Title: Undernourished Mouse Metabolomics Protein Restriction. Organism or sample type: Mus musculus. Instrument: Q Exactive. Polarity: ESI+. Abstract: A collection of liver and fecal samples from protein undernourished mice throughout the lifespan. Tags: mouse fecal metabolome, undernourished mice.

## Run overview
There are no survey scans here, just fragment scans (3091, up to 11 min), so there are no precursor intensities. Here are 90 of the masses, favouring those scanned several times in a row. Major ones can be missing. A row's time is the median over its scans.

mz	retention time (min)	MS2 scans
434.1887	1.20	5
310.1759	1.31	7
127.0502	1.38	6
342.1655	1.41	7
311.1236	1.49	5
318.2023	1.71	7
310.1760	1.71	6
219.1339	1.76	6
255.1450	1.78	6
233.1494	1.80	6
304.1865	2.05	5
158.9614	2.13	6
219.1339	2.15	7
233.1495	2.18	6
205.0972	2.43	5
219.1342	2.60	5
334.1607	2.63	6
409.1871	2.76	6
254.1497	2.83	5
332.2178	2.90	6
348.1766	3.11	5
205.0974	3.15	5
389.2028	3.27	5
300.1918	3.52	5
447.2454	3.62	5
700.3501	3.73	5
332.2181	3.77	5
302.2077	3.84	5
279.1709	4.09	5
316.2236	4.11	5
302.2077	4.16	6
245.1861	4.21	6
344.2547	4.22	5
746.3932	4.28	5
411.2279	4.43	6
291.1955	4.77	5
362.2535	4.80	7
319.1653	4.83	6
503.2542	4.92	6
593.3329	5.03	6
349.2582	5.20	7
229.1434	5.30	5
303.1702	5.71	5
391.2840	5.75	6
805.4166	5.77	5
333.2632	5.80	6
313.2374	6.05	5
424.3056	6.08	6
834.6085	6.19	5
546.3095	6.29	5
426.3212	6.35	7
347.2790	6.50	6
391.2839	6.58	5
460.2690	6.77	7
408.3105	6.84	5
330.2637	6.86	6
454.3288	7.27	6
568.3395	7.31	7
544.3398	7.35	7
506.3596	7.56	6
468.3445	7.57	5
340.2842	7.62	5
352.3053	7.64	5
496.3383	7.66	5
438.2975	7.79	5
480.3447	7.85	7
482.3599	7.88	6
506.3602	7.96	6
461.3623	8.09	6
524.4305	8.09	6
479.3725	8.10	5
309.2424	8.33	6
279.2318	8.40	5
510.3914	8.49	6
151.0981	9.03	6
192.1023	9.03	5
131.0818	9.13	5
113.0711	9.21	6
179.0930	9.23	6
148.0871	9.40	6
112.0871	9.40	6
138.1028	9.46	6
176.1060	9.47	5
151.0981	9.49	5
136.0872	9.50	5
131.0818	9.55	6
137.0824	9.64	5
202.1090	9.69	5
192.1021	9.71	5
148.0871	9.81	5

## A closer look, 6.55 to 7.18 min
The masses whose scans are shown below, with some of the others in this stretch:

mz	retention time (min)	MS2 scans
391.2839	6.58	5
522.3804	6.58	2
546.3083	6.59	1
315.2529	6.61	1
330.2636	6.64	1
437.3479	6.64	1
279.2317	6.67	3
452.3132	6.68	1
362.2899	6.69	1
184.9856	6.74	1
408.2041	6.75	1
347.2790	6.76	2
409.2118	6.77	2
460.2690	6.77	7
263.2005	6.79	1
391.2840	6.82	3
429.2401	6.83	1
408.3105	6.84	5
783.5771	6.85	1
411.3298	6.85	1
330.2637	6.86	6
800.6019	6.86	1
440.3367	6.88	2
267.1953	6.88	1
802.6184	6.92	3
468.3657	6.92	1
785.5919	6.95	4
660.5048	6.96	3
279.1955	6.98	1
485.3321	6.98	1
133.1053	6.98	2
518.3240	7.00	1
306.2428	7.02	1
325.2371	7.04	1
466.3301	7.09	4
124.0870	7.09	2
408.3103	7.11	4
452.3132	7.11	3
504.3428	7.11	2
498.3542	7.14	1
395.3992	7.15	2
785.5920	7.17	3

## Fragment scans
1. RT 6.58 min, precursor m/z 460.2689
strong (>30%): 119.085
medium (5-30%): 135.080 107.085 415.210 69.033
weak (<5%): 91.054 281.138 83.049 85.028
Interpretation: Best ion formula, uncertain: C26H38NO6+. This scan alone may not settle the call. Estimated probability 0.71.
Peaks:
- 69.033: C4H5O+
- 107.085: C8H11+
- 119.085: C9H11+
- 135.080: C9H11O+
- 415.210: C24H31O6+

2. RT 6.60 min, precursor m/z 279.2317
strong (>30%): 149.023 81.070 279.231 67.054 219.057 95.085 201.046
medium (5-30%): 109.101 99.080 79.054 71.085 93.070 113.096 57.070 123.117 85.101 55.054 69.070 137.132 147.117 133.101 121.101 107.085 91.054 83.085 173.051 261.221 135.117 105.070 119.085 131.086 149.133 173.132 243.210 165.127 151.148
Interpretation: Ion formula C18H31O2+; adduct and structure open. Estimated probability 0.99. Class: Fatty Acyls.
Peaks:
- 55.054: C4H7+
- 57.070: C4H9+
- 67.054: C5H7+
- 69.070: C5H9+
- 71.085: C5H11+
- 79.054: C6H7+
- 81.070: C6H9+
- 83.085: C6H11+
- 85.101: C6H13+
- 91.054: C7H7+
- 93.070: C7H9+
- 95.085: C7H11+
- 99.080: C6H11O+
- 105.070: C8H9+
- 107.085: C8H11+
- 109.101: C8H13+
- 113.096: C7H13O+
- 119.085: C9H11+
- 121.101: C9H13+
- 123.117: C9H15+
- 131.086: C10H11+
- 133.101: C10H13+
- 135.117: C10H15+
- 137.132: C10H17+
- 147.117: C11H15+
- 149.133: C11H17+
- 151.148: C11H19+
- 165.127: C11H17O+
- 243.210: C18H27+
- 261.221: C18H29O+
- 279.231: C18H31O2+ (precursor)

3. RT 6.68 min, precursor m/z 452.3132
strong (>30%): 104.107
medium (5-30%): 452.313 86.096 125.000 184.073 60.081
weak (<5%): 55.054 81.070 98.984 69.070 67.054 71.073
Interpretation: Likely formula C22H46NO6P ([M+H]+, ion C22H47NO6P+). Estimated probability 0.95. Class: Glycerophospholipids.
Peaks:
- 60.081: C3H10N+
- 86.096: C5H12N+
- 104.107: C5H14NO+
- 125.000: C2H6O4P+
- 184.073: C5H15NO4P+
- 452.313: C22H47NO6P+ (precursor)

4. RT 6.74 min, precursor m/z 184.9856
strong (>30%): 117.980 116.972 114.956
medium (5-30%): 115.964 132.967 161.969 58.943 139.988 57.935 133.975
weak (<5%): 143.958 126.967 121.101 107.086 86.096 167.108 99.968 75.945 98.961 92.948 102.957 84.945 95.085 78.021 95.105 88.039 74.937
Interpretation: Likely inorganic or metal-containing ion. Estimated probability 0.80.

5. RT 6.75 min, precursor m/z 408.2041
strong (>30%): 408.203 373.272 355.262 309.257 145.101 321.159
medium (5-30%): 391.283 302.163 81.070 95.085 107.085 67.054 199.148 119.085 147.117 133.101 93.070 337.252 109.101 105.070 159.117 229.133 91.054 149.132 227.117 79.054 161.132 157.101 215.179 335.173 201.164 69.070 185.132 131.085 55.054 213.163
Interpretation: Fragments with one fitting formula: 161.132 C12H17+, 159.117 C12H15+, 157.101 C12H13+, 149.132 C11H17+, 147.117 C11H15+, 145.101 C11H13+, 133.101 C10H13+, 131.085 C10H11+, 119.085 C9H11+, 109.101 C8H13+, 107.085 C8H11+, 105.070 C8H9+, 95.085 C7H11+, 93.070 C7H9+, 91.054 C7H7+, 81.070 C6H9+, 79.054 C6H7+, 69.070 C5H9+, 67.054 C5H7+, 55.054 C4H7+.

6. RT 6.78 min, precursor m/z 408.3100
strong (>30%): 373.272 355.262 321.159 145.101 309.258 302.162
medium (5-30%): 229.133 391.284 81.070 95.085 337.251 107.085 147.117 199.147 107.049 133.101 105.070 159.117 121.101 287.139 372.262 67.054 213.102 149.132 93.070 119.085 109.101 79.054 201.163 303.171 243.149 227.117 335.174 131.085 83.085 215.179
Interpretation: Likely 12-Ketolithocholic acid, CC(CCC(=O)O)C1CCC2C3CCC4CC(O)CCC4(C)C3CC(=O)C12C (C24H38O4, [M+NH4]+). Estimated probability 0.72. Class: Steroids and steroid derivatives.
Possible structures for C24H38O4 [M+NH4]+ (probability):
- 12-Ketolithocholic acid, CC(CCC(=O)O)C1CCC2C3CCC4CC(O)CCC4(C)C3CC(=O)C12C, p=0.72
- 3a,7k-chenodeoxy-cholic-acid, CC(CCC(=O)O)C1CCC2C3C(=O)CC4CC(O)CCC4(C)C3CCC12C, p=0.06
- 7beta-Hydroxy-12-oxo-5beta-cholan-24-oic Acid, CC(CCC(=O)O)C1CCC2C3C(O)CC4CCCCC4(C)C3CC(=O)C12C, p=0.04
- none of these, p=0.18
Peaks:
- 67.054: C5H7+
- 79.054: C6H7+
- 81.070: C6H9+
- 83.085: C6H11+
- 93.070: C7H9+
- 95.085: C7H11+
- 105.070: C8H9+
- 107.049: C7H7O+
- 107.085: C8H11+
- 109.101: C8H13+
- 119.085: C9H11+
- 121.101: C9H13+
- 131.085: C10H11+
- 133.101: C10H13+
- 145.101: C11H13+
- 147.117: C11H15+
- 149.132: C11H17+
- 159.117: C12H15+
- 199.147: C15H19+
- 201.163: C15H21+
- 215.179: C16H23+
- 309.258: C23H33+
- 337.251: C24H33O+
- 355.262: C24H35O2+
- 373.272: C24H37O3+
- 391.284: C24H39O4+

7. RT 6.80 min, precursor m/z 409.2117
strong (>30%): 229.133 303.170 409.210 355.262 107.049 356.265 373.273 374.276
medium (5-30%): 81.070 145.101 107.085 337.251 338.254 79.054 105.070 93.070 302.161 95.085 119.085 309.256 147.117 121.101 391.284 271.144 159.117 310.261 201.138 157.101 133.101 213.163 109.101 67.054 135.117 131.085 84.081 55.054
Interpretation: Fragments with one fitting formula: 159.117 C12H15+, 157.101 C12H13+, 147.117 C11H15+, 145.101 C11H13+, 135.117 C10H15+, 133.101 C10H13+, 131.085 C10H11+, 121.101 C9H13+, 119.085 C9H11+, 109.101 C8H13+, 107.085 C8H11+, 107.049 C7H7O+, 105.070 C8H9+, 95.085 C7H11+, 93.070 C7H9+, 84.081 C5H10N+, 81.070 C6H9+, 79.054 C6H7+, 67.054 C5H7+, 55.054 C4H7+.

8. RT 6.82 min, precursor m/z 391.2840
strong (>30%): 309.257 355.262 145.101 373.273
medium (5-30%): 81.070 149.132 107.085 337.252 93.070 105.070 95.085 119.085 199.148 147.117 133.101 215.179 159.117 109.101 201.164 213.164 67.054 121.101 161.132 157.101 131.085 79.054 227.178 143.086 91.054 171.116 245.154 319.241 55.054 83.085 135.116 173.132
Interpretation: Appears at about the same time as scan 6, and together they fit one molecule, C24H38O4, as [M+NH4]+ there and [M+H]+ here. C24H38O4, seen as [M+H]+. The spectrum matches 12-Ketolithocholic acid, CC(CCC(=O)O)C1CCC2C3CCC4CC(O)CCC4(C)C3CC(=O)C12C (MSI level 2). Class: Lipids and lipid-like molecules > Steroids and steroid derivatives.
Peaks:
- 79.054: C6H7+
- 81.070: C6H9+
- 91.054: C7H7+
- 93.070: C7H9+
- 95.085: C7H11+
- 105.070: C8H9+
- 107.085: C8H11+
- 109.101: C8H13+
- 119.085: C9H11+
- 121.101: C9H13+
- 131.085: C10H11+
- 133.101: C10H13+
- 135.116: C10H15+
- 143.086: C11H11+
- 145.101: C11H13+
- 147.117: C11H15+
- 149.132: C11H17+
- 157.101: C12H13+
- 159.117: C12H15+
- 161.132: C12H17+
- 171.116: C13H15+
- 173.132: C13H17+
- 199.148: C15H19+
- 201.164: C15H21+
- 213.164: C16H21+
- 215.179: C16H23+
- 227.178: C17H23+
- 245.154: C16H21O2+
- 309.257: C23H33+
- 319.241: C24H31+
- 337.252: C24H33O+
- 355.262: C24H35O2+
- 373.273: C24H37O3+

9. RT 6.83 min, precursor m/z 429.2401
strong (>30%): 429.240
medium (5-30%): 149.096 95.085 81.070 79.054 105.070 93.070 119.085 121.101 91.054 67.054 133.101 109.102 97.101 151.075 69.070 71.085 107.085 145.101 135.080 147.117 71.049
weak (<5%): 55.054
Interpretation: Elutes with scan 6, and together they fit one molecule, C24H38O4, as [M+NH4]+ there and [M+K]+ here. From this scan alone: Best ion formula, uncertain: C21H37N2O5S+. This ion alone may not settle the call. Estimated probability 0.55.
Peaks:
- 55.054: C4H7+
- 67.054: C5H7+
- 69.070: C5H9+
- 71.049: C4H7O+
- 71.085: C5H11+
- 79.054: C6H7+
- 81.070: C6H9+
- 91.054: C7H7+
- 93.070: C7H9+
- 95.085: C7H11+
- 97.101: C7H13+
- 105.070: C8H9+
- 107.085: C8H11+
- 109.102: C8H13+
- 119.085: C9H11+
- 121.101: C9H13+
- 133.101: C10H13+
- 135.080: C9H11O+
- 145.101: C11H13+
- 147.117: C11H15+
- 149.096: C10H13O+
- 151.075: C9H11O2+
- 429.240: C21H37N2O5S+ (precursor)

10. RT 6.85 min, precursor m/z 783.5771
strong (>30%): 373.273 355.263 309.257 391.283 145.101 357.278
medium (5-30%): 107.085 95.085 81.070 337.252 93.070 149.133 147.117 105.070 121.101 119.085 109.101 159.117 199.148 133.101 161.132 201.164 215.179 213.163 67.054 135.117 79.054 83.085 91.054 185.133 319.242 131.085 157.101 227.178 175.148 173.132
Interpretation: Fragments with one fitting formula: 173.132 C13H17+, 161.132 C12H17+, 159.117 C12H15+, 157.101 C12H13+, 149.133 C11H17+, 147.117 C11H15+, 145.101 C11H13+, 135.117 C10H15+, 133.101 C10H13+, 131.085 C10H11+, 121.101 C9H13+, 119.085 C9H11+, 109.101 C8H13+, 107.085 C8H11+, 105.070 C8H9+, 95.085 C7H11+, 93.070 C7H9+, 91.054 C7H7+, 83.085 C6H11+, 81.070 C6H9+, 79.054 C6H7+, 67.054 C5H7+.

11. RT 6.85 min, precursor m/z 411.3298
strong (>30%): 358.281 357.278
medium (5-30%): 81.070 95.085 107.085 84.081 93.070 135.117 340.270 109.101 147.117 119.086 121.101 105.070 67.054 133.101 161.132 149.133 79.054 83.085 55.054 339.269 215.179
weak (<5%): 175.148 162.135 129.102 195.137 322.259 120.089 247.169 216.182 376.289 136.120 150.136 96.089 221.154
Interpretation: Fragments with one fitting formula: 161.132 C12H17+, 149.133 C11H17+, 147.117 C11H15+, 135.117 C10H15+, 133.101 C10H13+, 121.101 C9H13+, 119.086 C9H11+, 109.101 C8H13+, 107.085 C8H11+, 105.070 C8H9+, 95.085 C7H11+, 93.070 C7H9+, 84.081 C5H10N+, 83.085 C6H11+, 81.070 C6H9+, 79.054 C6H7+, 67.054 C5H7+, 55.054 C4H7+.

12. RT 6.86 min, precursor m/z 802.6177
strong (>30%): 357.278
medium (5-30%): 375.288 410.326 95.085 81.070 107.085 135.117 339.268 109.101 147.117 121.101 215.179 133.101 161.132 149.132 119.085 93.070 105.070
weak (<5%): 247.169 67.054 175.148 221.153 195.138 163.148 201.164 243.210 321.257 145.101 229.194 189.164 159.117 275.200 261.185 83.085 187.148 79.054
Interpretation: Best ion formula, uncertain: C48H84NO8+. This ion alone may not settle the call. Estimated probability 0.59.
Peaks:
- 67.054: C5H7+
- 81.070: C6H9+
- 93.070: C7H9+
- 95.085: C7H11+
- 105.070: C8H9+
- 107.085: C8H11+
- 109.101: C8H13+
- 119.085: C9H11+
- 121.101: C9H13+
- 133.101: C10H13+
- 135.117: C10H15+
- 147.117: C11H15+
- 149.132: C11H17+
- 161.132: C12H17+
- 175.148: C13H19+
- 215.179: C16H23+
- 247.169: C16H23O2+
- 339.268: C24H35O+
- 357.278: C24H37O2+
- 375.288: C24H39O3+
- 410.326: C24H44NO4+

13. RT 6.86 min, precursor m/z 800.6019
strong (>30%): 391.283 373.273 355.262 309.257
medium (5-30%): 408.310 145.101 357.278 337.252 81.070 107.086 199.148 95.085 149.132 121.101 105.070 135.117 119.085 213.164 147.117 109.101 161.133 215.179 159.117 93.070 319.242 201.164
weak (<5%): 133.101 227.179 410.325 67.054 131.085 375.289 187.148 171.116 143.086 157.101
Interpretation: Fragments with one fitting formula: 161.133 C12H17+, 159.117 C12H15+, 149.132 C11H17+, 147.117 C11H15+, 145.101 C11H13+, 135.117 C10H15+, 121.101 C9H13+, 119.085 C9H11+, 109.101 C8H13+, 107.086 C8H11+, 105.070 C8H9+, 95.085 C7H11+, 93.070 C7H9+, 81.070 C6H9+.

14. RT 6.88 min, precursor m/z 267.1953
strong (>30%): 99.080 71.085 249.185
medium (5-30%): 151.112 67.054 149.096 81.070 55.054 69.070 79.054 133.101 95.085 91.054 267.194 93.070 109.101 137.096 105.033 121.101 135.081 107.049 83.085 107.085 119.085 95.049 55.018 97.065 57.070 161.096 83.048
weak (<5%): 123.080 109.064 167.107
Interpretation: A weak lead: FA 16:3;O, C16H26O3, [M+H]+. Estimated probability 0.58.
Peaks:
- 55.018: C3H3O+
- 55.054: C4H7+
- 57.070: C4H9+
- 67.054: C5H7+
- 69.070: C5H9+
- 71.085: C5H11+
- 79.054: C6H7+
- 81.070: C6H9+
- 83.048: C5H7O+
- 83.085: C6H11+
- 91.054: C7H7+
- 93.070: C7H9+
- 95.049: C6H7O+
- 95.085: C7H11+
- 97.065: C6H9O+
- 99.080: C6H11O+
- 105.033: C7H5O+
- 107.049: C7H7O+
- 107.085: C8H11+
- 109.064: C7H9O+
- 109.101: C8H13+
- 119.085: C9H11+
- 121.101: C9H13+
- 123.080: C8H11O+
- 133.101: C10H13+
- 135.081: C9H11O+
- 137.096: C9H13O+
- 149.096: C10H13O+
- 151.112: C10H15O+
- 167.107: C10H15O2+
- 249.185: C16H25O2+
- 267.194: C16H27O3+ (precursor)

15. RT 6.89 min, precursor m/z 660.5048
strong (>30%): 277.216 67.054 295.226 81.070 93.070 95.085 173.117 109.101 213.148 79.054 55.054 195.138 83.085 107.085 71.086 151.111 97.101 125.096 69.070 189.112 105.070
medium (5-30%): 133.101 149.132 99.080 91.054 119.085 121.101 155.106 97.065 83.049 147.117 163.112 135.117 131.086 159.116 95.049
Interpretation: Formula candidates: C36H70NO9+ 0.79. If C36H70NO9+: assigned product ions: 295.226 C18H31O3+, 277.216 C18H29O2+, 213.148 C12H21O3+, 195.138 C12H19O2+, 189.112 C9H17O4+, 173.117 C9H17O3+, 163.112 C11H15O+, 159.116 C12H15+, 155.106 C9H15O2+, 151.111 C10H15O+, 149.132 C11H17+, 147.117 C11H15+, 135.117 C10H15+, 133.101 C10H13+, 131.086 C10H11+, 125.096 C8H13O+, 121.101 C9H13+, 119.085 C9H11+, 109.101 C8H13+, 107.085 C8H11+, 105.070 C8H9+, 99.080 C6H11O+, 97.101 C7H13+, 97.065 C6H9O+, 95.085 C7H11+, 95.049 C6H7O+, 93.070 C7H9+, 91.054 C7H7+, 83.085 C6H11+, 83.049 C5H7O+, 81.070 C6H9+, 79.054 C6H7+, 71.086 C5H11+, 69.070 C5H9+, 67.054 C5H7+, 55.054 C4H7+.

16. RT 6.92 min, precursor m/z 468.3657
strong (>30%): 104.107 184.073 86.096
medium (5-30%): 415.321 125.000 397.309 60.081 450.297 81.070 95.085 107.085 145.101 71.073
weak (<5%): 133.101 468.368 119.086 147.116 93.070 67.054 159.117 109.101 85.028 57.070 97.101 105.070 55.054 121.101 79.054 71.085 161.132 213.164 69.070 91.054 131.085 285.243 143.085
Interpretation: Fragments with one fitting formula: 145.101 C11H13+, 107.085 C8H11+, 104.107 C5H14NO+, 95.085 C7H11+, 86.096 C5H12N+, 81.070 C6H9+, 60.081 C3H10N+. Commonly read as 104.107 (choline), though other structures fit.

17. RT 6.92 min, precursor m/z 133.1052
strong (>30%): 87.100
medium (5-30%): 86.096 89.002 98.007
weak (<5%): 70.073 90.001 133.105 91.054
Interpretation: Ion formula C6H14NO2+; adduct and structure open. What was isolated is the M+1 isotope of that ion.

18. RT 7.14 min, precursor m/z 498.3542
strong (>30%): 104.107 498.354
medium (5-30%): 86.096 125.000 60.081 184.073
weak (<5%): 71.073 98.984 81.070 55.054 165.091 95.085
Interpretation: Likely formula C24H52NO7P ([M+H]+, ion C24H53NO7P+). Estimated probability 0.96. Class: Glycerophospholipids.
Peaks:
- 60.081: C3H10N+
- 86.096: C5H12N+
- 104.107: C5H14NO+
- 125.000: C2H6O4P+
- 184.073: C5H15NO4P+
- 498.354: C24H53NO7P+ (precursor)

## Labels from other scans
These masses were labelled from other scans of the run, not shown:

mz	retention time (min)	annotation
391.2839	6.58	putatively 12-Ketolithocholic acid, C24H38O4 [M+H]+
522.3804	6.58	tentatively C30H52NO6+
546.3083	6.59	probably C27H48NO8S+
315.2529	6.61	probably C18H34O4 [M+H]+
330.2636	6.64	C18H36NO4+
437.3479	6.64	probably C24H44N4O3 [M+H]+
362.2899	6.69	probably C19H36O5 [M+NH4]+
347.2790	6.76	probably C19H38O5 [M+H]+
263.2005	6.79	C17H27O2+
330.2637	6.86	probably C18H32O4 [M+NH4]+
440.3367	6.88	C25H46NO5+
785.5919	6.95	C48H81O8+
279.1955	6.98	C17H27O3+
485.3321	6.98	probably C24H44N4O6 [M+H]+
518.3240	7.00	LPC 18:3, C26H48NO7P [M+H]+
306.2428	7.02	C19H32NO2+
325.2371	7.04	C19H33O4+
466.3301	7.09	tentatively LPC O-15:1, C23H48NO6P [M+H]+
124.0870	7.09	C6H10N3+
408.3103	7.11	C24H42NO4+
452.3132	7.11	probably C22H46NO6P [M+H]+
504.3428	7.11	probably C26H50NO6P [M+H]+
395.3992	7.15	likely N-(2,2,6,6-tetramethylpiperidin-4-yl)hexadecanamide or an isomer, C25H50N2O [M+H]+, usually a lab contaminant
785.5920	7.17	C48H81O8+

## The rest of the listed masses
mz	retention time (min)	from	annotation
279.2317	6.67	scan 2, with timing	probably [M+H-2H2O]+ of the molecule that gives 315.2529 (C18H34O4)
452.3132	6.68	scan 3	probably C22H46NO6P [M+H]+
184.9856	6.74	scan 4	probably an inorganic or metal-containing ion
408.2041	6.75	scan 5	unassigned
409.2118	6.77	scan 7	unassigned
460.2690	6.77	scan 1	tentatively C26H38NO6+
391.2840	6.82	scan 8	putatively 12-Ketolithocholic acid, C24H38O4 [M+H]+
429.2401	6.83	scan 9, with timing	tentatively C21H37N2O5S+, though it may just be [M+K]+ of the molecule that gives 391.2840 (putatively 12-Ketolithocholic acid)
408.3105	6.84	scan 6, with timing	probably [M+NH4]+ of the molecule that gives 391.2840 (putatively 12-Ketolithocholic acid)
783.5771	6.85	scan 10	unassigned
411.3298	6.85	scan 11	unassigned
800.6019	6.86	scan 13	unassigned
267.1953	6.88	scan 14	tentatively FA 16:3;O, C16H26O3 [M+H]+
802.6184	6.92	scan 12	tentatively C48H84NO8+
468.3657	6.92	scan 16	unassigned
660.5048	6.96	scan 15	unassigned
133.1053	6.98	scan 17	perhaps an isotope peak of C6H14NO2+
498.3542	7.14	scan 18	probably C24H52NO7P [M+H]+

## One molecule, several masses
- At 6.61 min, 2 masses probably come from one molecule, C18H34O4: 315.2529 [M+H]+ and 279.2317 [M+H-2H2O]+.
- At 6.82 min, 2 masses probably come from one molecule, putatively 12-Ketolithocholic acid (C24H38O4): 391.2840 [M+H]+ and 408.3105 [M+NH4]+.